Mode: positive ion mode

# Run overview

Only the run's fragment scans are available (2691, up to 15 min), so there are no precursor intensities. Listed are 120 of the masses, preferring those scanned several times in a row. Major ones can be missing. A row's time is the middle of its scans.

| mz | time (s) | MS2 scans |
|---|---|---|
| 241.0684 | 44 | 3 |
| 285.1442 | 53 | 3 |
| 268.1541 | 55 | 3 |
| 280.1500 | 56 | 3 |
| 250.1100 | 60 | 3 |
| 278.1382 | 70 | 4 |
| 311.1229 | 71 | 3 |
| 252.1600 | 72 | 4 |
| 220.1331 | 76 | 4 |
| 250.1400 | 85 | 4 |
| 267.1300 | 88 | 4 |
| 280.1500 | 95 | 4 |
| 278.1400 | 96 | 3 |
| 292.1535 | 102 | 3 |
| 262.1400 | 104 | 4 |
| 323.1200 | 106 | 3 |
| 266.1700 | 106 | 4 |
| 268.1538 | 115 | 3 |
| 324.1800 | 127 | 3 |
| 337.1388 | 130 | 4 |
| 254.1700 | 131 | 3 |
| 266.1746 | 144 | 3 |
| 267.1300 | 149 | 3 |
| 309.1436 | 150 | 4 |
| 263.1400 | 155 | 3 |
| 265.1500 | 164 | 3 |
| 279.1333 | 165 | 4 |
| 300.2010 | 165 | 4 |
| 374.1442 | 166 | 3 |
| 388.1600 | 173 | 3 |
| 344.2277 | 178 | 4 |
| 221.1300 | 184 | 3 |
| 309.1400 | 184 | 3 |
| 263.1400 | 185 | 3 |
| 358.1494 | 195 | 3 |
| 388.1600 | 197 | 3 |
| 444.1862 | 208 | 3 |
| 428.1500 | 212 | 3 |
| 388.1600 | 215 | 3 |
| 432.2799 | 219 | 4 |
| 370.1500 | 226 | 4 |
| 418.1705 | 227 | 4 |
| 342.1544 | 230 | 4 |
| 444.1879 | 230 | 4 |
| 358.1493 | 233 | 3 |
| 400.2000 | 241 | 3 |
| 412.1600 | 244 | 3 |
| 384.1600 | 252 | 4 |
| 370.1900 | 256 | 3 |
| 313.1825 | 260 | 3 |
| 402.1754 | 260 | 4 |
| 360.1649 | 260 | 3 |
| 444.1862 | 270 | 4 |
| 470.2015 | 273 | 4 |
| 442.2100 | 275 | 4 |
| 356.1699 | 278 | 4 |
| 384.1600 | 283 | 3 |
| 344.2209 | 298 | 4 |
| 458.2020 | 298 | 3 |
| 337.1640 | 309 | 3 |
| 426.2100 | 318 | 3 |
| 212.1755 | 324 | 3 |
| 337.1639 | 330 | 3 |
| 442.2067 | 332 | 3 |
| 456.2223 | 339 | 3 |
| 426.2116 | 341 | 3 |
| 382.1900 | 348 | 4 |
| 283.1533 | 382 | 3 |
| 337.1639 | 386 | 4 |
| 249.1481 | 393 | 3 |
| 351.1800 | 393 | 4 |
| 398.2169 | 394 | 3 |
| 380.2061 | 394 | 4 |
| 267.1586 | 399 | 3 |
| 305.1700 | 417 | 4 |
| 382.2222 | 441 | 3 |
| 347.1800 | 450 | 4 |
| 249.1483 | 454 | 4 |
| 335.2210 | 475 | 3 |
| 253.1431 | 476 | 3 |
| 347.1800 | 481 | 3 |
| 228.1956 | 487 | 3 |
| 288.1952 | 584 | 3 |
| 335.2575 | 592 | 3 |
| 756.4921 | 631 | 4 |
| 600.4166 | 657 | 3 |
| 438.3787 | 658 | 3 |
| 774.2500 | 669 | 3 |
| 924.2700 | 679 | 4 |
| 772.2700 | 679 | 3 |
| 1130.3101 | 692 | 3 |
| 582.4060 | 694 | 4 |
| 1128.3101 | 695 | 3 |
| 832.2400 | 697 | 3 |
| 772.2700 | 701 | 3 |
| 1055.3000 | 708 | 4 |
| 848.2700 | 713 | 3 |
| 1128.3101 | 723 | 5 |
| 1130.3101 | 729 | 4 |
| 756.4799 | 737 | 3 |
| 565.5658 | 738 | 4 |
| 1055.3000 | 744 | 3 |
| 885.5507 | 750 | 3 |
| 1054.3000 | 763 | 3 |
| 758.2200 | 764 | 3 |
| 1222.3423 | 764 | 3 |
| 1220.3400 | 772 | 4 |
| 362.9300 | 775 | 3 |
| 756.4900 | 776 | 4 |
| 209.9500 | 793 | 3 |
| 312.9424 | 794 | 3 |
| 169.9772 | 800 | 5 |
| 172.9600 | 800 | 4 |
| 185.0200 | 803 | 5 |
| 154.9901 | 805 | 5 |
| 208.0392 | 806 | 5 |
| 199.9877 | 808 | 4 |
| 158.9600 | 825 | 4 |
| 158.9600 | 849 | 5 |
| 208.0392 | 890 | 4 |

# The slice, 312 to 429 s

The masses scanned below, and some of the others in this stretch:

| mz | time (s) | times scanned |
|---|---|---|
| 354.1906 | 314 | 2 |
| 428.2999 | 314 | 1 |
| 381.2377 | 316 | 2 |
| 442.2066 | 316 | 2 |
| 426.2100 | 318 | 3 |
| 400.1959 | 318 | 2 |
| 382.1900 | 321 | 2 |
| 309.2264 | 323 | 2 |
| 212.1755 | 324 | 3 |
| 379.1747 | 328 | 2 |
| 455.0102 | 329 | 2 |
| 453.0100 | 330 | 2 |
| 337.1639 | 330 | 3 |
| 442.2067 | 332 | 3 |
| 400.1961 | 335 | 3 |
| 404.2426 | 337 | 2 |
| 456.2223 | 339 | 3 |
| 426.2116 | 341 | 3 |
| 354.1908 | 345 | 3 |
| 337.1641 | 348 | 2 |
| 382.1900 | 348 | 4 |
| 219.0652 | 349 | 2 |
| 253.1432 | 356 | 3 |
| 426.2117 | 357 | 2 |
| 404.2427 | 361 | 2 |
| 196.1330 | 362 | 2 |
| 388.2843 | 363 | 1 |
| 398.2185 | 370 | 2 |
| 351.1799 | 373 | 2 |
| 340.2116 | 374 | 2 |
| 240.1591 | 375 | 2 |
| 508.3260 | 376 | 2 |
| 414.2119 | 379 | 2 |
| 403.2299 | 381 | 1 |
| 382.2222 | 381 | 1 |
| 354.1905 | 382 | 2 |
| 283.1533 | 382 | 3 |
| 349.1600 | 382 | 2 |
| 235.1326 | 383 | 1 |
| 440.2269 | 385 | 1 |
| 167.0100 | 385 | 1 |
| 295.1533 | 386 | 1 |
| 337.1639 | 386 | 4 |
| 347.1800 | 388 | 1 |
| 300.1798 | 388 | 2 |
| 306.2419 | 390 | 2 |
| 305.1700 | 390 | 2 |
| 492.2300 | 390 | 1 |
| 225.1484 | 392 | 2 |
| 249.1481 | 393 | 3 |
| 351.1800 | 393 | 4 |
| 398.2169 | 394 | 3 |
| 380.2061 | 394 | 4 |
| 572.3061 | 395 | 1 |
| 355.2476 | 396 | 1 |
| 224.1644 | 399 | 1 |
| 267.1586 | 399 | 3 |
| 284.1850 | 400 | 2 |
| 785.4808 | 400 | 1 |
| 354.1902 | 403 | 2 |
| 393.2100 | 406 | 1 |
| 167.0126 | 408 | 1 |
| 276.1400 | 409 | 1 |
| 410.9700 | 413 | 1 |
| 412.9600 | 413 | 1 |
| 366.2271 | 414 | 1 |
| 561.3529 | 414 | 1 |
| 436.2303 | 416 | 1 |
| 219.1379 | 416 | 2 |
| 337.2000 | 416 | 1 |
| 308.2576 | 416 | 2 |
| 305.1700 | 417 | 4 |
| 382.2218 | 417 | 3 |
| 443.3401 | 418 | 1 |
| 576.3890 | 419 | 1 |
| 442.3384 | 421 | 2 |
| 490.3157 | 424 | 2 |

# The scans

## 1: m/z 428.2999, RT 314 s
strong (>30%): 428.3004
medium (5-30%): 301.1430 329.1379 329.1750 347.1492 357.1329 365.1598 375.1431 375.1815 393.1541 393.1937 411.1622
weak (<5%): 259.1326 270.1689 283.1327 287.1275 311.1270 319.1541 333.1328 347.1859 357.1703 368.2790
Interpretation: Tentative composition C23H42NO6+. The call may need more than this one scan.

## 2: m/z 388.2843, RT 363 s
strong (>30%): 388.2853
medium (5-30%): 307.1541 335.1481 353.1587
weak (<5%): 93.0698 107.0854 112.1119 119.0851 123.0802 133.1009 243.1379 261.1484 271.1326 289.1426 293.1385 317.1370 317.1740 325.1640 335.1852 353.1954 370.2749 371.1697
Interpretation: Tentative composition C24H38NO3+. The call may need more than this one scan.

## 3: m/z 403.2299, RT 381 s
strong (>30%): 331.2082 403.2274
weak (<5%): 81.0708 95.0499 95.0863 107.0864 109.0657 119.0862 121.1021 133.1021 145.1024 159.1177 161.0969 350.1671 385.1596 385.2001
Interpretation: Ion C18H36NaO8+, likely [M+Na]+ of C18H36O8; structure open. This ion alone may not settle the call.

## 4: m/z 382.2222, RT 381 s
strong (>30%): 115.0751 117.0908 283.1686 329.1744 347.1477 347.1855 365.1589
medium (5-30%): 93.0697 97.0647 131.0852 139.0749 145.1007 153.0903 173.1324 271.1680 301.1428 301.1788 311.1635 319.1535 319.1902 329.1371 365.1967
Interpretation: Ion C20H32NO6+, likely [M+NH4]+ of C20H28O6; structure open. A better scan would help confirm this.

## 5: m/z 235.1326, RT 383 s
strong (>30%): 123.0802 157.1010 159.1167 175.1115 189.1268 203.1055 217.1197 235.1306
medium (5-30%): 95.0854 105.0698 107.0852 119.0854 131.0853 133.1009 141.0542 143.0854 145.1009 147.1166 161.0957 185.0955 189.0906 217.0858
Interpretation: Neutral losses: CH4O to 203.1055, CH2O2 to 189.1268, C2H6O to 189.0906, C2H4O2 to 175.1115. Low-mass fragments fit 159.1167 C12H15+, 157.1010 C12H13+, 131.0853 C10H11+, 123.0802 C8H11O+, 95.0854 C7H11+.

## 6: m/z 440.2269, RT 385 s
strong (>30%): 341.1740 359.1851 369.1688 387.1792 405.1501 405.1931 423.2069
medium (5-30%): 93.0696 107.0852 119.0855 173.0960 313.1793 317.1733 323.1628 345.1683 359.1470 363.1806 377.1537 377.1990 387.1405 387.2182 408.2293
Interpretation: Assigned product ions: 387.1792 C22H27O6+, 369.1688 C22H25O5+, 359.1851 C21H27O5+. Ion C22H34NO8+, likely [M+NH4]+ of C22H30O8; structure open.

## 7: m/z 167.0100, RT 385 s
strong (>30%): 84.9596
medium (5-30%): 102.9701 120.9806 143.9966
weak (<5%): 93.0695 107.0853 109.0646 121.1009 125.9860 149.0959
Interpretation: Probably not a sample metabolite as such: calcium adduct ion, CaC3H8N2O2Na+.

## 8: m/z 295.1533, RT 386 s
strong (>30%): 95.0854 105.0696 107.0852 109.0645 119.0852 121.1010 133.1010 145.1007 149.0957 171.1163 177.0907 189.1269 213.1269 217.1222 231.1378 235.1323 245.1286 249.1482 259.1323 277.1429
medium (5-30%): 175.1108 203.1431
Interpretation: Neutral losses: H2O to 277.1429, 2 H2O to 259.1323, CH2O2 to 249.1482, CH2O2 + H2O to 231.1378. Low-mass fragments fit 149.0957 C10H13O+, 119.0852 C9H11+, 109.0645 C7H9O+, 107.0852 C8H11+, 105.0696 C8H9+.

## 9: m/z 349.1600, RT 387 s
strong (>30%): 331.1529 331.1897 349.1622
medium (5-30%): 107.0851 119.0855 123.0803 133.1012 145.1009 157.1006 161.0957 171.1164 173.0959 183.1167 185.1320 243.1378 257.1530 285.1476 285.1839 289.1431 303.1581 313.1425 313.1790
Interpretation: Probably not a sample metabolite as such: calcium adduct ion, CaC14H31NO4S+.

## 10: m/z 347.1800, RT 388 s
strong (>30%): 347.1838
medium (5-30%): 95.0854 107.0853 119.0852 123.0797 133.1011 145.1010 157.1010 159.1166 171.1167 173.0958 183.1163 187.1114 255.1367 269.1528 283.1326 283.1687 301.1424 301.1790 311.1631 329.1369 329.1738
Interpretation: Probably not a sample metabolite as such: calcium adduct ion, CaC15H33NO3S+.

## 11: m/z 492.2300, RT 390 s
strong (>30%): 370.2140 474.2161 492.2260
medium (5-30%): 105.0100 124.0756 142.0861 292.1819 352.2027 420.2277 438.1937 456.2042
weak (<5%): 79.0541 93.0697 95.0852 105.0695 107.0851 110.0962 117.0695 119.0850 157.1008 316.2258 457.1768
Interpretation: Low-mass fragments fit 142.0861 C7H12NO2+, 124.0756 C7H10NO+.

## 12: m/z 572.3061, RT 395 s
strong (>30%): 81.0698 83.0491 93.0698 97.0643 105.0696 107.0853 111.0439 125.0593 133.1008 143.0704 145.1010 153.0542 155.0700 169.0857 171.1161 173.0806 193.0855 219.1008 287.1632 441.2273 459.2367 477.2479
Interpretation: Fragments: 459.2367 C26H35O7+, 287.1632 C18H23O3+. Ion C28H46NO11+, likely [M+NH4]+ of C28H42O11; structure open.

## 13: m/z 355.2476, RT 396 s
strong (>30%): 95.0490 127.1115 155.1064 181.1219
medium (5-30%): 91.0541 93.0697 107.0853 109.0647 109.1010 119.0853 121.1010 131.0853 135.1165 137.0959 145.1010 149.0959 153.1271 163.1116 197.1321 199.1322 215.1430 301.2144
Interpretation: Assigned product ions: 181.1219 C11H17O2+, 95.0490 C6H7O+. Tentative composition C20H35O5+.

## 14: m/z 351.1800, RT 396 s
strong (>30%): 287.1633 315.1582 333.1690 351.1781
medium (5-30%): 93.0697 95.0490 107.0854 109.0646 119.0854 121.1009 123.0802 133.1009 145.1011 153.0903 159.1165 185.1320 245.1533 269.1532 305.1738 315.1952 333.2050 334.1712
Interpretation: Peaks explained: 333.1690 C19H25O5+, 315.1582 C19H23O4+, 287.1633 C18H23O3+, 269.1532 C18H21O2+, 159.1165 C12H15+, 107.0854 C8H11+. Composition C19H27O6+; not identified further.

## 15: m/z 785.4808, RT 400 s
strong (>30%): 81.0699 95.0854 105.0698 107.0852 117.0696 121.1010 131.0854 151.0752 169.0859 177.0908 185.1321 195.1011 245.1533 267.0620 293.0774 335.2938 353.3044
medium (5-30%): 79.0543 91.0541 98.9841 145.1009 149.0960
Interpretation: Low-mass fragments fit 169.0859 C9H13O3+, 151.0752 C9H11O2+, 131.0854 C10H11+, 117.0696 C9H9+, 105.0698 C8H9+.

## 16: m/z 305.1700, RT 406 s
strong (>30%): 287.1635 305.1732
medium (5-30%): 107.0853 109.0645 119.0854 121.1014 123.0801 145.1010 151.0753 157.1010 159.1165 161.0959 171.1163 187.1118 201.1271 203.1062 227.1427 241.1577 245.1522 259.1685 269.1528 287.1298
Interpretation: Probably not a sample metabolite as such: calcium adduct ion, CaC13H31NO2S+.

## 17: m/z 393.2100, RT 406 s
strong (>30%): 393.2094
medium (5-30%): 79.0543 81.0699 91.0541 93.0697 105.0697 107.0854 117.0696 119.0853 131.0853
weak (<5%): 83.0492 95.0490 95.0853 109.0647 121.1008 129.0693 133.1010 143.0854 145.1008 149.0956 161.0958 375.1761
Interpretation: Candidate ion formulas, none certain: C17H30N4NaO5+ 0.14. Low-mass fragments fit 131.0853 C10H11+, 119.0853 C9H11+, 93.0697 C7H9+, 91.0541 C7H7+, 79.0543 C6H7+. Often a marker: 91.0541 (benzyl or tropylium); isomers are possible.

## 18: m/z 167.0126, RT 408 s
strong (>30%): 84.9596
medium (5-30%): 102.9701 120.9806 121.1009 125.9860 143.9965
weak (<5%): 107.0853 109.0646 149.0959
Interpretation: Likely inorganic or metal-containing ion.

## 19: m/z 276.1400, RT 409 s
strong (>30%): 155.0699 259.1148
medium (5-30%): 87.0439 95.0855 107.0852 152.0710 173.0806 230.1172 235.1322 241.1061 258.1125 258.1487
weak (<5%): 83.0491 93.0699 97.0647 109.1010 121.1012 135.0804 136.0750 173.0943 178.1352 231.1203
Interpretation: Low-mass fragments fit 107.0852 C8H11+, 95.0855 C7H11+.

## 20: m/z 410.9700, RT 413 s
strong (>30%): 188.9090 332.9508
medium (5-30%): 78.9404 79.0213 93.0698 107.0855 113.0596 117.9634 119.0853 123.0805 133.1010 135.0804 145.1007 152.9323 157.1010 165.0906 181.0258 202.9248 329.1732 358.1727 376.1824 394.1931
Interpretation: Low-mass fragments fit 135.0804 C9H11O+, 123.0805 C8H11O+, 119.0853 C9H11+, 113.0596 C6H9O2+, 107.0855 C8H11+.

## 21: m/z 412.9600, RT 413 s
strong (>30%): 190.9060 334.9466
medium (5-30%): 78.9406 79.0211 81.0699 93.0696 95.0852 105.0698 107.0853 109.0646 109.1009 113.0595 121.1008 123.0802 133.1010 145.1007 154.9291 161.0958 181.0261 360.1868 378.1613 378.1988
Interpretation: Low-mass fragments fit 109.1009 C8H13+, 107.0853 C8H11+, 95.0852 C7H11+, 93.0696 C7H9+, 81.0699 C6H9+.

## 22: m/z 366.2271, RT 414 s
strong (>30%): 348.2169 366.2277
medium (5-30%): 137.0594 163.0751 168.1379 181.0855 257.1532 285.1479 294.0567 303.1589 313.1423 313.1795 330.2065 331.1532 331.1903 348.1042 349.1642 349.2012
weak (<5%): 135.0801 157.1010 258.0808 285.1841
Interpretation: Fragments: 348.2169 C20H30NO4+, 181.0855 C10H13O3+. Tentative composition C20H32NO5+.

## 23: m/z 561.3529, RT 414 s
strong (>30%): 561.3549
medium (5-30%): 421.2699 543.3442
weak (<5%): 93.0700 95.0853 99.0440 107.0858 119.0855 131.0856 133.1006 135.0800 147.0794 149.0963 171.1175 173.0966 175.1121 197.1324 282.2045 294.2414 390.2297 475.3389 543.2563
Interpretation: Fragment formulas: 421.2699 C23H37N2O5+, 149.0963 C10H13O+, 95.0853 C7H11+, 93.0700 C7H9+. Tentative composition C31H49N2O7+.

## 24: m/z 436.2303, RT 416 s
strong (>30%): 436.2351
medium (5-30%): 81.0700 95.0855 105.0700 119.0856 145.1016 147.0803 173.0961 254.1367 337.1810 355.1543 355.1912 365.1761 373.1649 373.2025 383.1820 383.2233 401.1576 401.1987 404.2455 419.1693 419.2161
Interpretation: Low-mass fragments fit 119.0856 C9H11+, 105.0700 C8H9+, 95.0855 C7H11+, 81.0700 C6H9+.

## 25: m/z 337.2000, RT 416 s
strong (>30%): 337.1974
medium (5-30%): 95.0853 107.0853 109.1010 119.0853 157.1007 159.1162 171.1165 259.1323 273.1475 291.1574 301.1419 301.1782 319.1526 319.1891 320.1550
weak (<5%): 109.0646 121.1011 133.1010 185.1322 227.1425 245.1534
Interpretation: Neutral losses: H2O to 319.1891, 2 H2O to 301.1782, C2H6O to 291.1574. Low-mass fragments fit 159.1162 C12H15+, 119.0853 C9H11+, 109.1010 C8H13+, 107.0853 C8H11+, 95.0853 C7H11+.

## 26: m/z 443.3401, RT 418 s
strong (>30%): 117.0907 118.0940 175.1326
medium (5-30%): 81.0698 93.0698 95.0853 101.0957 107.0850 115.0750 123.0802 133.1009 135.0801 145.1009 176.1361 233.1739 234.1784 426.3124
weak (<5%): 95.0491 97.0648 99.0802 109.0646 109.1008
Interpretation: Tentatively PPG (7), CC(O)COC(C)COC(C)COC(C)COC(C)COC(C)COC(C)CO or a related isomer (C21H44O8, [M+NH4]+). What was isolated is the M+1 isotope of that ion.

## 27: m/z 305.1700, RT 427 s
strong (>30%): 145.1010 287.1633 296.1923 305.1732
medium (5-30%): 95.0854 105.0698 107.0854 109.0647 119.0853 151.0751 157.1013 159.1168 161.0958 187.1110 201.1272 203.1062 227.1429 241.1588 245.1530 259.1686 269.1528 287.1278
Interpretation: Probably not a sample metabolite as such: calcium adduct ion, CaC13H31NO2S+.

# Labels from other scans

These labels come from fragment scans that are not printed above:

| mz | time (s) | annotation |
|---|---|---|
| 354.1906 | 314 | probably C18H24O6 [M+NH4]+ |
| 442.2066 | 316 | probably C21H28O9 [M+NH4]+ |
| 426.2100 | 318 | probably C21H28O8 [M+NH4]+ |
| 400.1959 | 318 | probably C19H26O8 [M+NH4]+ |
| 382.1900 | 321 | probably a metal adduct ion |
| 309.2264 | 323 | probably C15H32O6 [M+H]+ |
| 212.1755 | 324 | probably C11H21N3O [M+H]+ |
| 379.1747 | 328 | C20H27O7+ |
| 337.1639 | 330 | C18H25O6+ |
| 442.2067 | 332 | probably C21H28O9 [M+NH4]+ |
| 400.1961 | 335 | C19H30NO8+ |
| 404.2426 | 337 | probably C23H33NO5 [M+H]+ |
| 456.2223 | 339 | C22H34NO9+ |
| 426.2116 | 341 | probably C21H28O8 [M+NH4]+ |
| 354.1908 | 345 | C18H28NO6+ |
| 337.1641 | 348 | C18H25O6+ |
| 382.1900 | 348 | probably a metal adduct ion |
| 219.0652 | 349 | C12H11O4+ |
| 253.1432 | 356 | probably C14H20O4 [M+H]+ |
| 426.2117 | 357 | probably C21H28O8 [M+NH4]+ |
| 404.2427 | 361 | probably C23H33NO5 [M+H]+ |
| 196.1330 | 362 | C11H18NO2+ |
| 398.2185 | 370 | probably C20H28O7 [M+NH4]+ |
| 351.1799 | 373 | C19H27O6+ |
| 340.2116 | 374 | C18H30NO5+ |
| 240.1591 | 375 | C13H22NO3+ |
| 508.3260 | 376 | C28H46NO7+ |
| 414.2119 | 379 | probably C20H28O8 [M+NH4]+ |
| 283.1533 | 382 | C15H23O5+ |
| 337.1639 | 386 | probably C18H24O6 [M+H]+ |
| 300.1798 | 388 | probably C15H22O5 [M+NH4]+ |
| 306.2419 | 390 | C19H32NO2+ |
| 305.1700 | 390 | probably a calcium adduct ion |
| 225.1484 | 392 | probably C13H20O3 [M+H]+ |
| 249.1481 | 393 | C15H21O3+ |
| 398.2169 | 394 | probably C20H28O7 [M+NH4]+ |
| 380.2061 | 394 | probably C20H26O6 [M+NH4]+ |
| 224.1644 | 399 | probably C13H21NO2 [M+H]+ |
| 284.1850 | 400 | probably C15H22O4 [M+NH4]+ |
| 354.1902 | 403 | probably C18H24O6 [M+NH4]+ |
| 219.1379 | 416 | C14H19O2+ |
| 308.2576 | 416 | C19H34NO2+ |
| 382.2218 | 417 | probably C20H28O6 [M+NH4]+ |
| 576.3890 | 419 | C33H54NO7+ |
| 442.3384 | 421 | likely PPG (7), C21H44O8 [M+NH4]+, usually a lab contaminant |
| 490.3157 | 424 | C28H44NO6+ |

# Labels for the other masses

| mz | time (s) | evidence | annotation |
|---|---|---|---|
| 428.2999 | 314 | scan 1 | tentatively C23H42NO6+ |
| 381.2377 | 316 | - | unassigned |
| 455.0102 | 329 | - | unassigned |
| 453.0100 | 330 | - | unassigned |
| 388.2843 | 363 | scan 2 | tentatively C24H38NO3+ |
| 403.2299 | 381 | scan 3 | probably C18H36O8 [M+Na]+ |
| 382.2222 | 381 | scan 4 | probably C20H28O6 [M+NH4]+ |
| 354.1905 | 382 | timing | probably [M+NH4]+ of the molecule that gives 337.1639 (C18H24O6) |
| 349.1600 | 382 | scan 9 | probably a calcium adduct ion |
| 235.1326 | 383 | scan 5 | unassigned |
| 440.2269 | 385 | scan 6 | probably C22H30O8 [M+NH4]+ |
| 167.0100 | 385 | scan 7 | probably a calcium adduct ion |
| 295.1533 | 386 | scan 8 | unassigned |
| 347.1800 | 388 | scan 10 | probably a calcium adduct ion |
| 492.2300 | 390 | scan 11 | unassigned |
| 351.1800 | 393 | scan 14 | C19H27O6+ |
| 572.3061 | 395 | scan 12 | probably C28H42O11 [M+NH4]+ |
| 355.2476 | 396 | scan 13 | tentatively C20H35O5+ |
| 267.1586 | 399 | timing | probably [M+H]+ of the molecule that gives 284.1850 (C15H22O4) |
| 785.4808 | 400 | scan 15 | unassigned |
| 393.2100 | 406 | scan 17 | unassigned |
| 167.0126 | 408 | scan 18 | probably an inorganic or metal-containing ion |
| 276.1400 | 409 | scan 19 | unassigned |
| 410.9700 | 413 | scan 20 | unassigned |
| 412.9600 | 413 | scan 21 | unassigned |
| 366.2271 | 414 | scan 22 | tentatively C20H32NO5+ |
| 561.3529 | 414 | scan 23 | tentatively C31H49N2O7+ |
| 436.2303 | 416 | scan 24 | unassigned |
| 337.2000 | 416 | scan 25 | unassigned |
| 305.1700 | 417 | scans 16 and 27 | probably a calcium adduct ion |
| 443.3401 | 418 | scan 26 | perhaps an isotope peak of C21H48NO8+ |

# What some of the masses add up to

- At 386 s, 2 masses probably come from one molecule, C18H24O6: 337.1639 [M+H]+ and 354.1905 [M+NH4]+.
- At 400 s, 2 masses probably come from one molecule, C15H22O4: 284.1850 [M+NH4]+ and 267.1586 [M+H]+.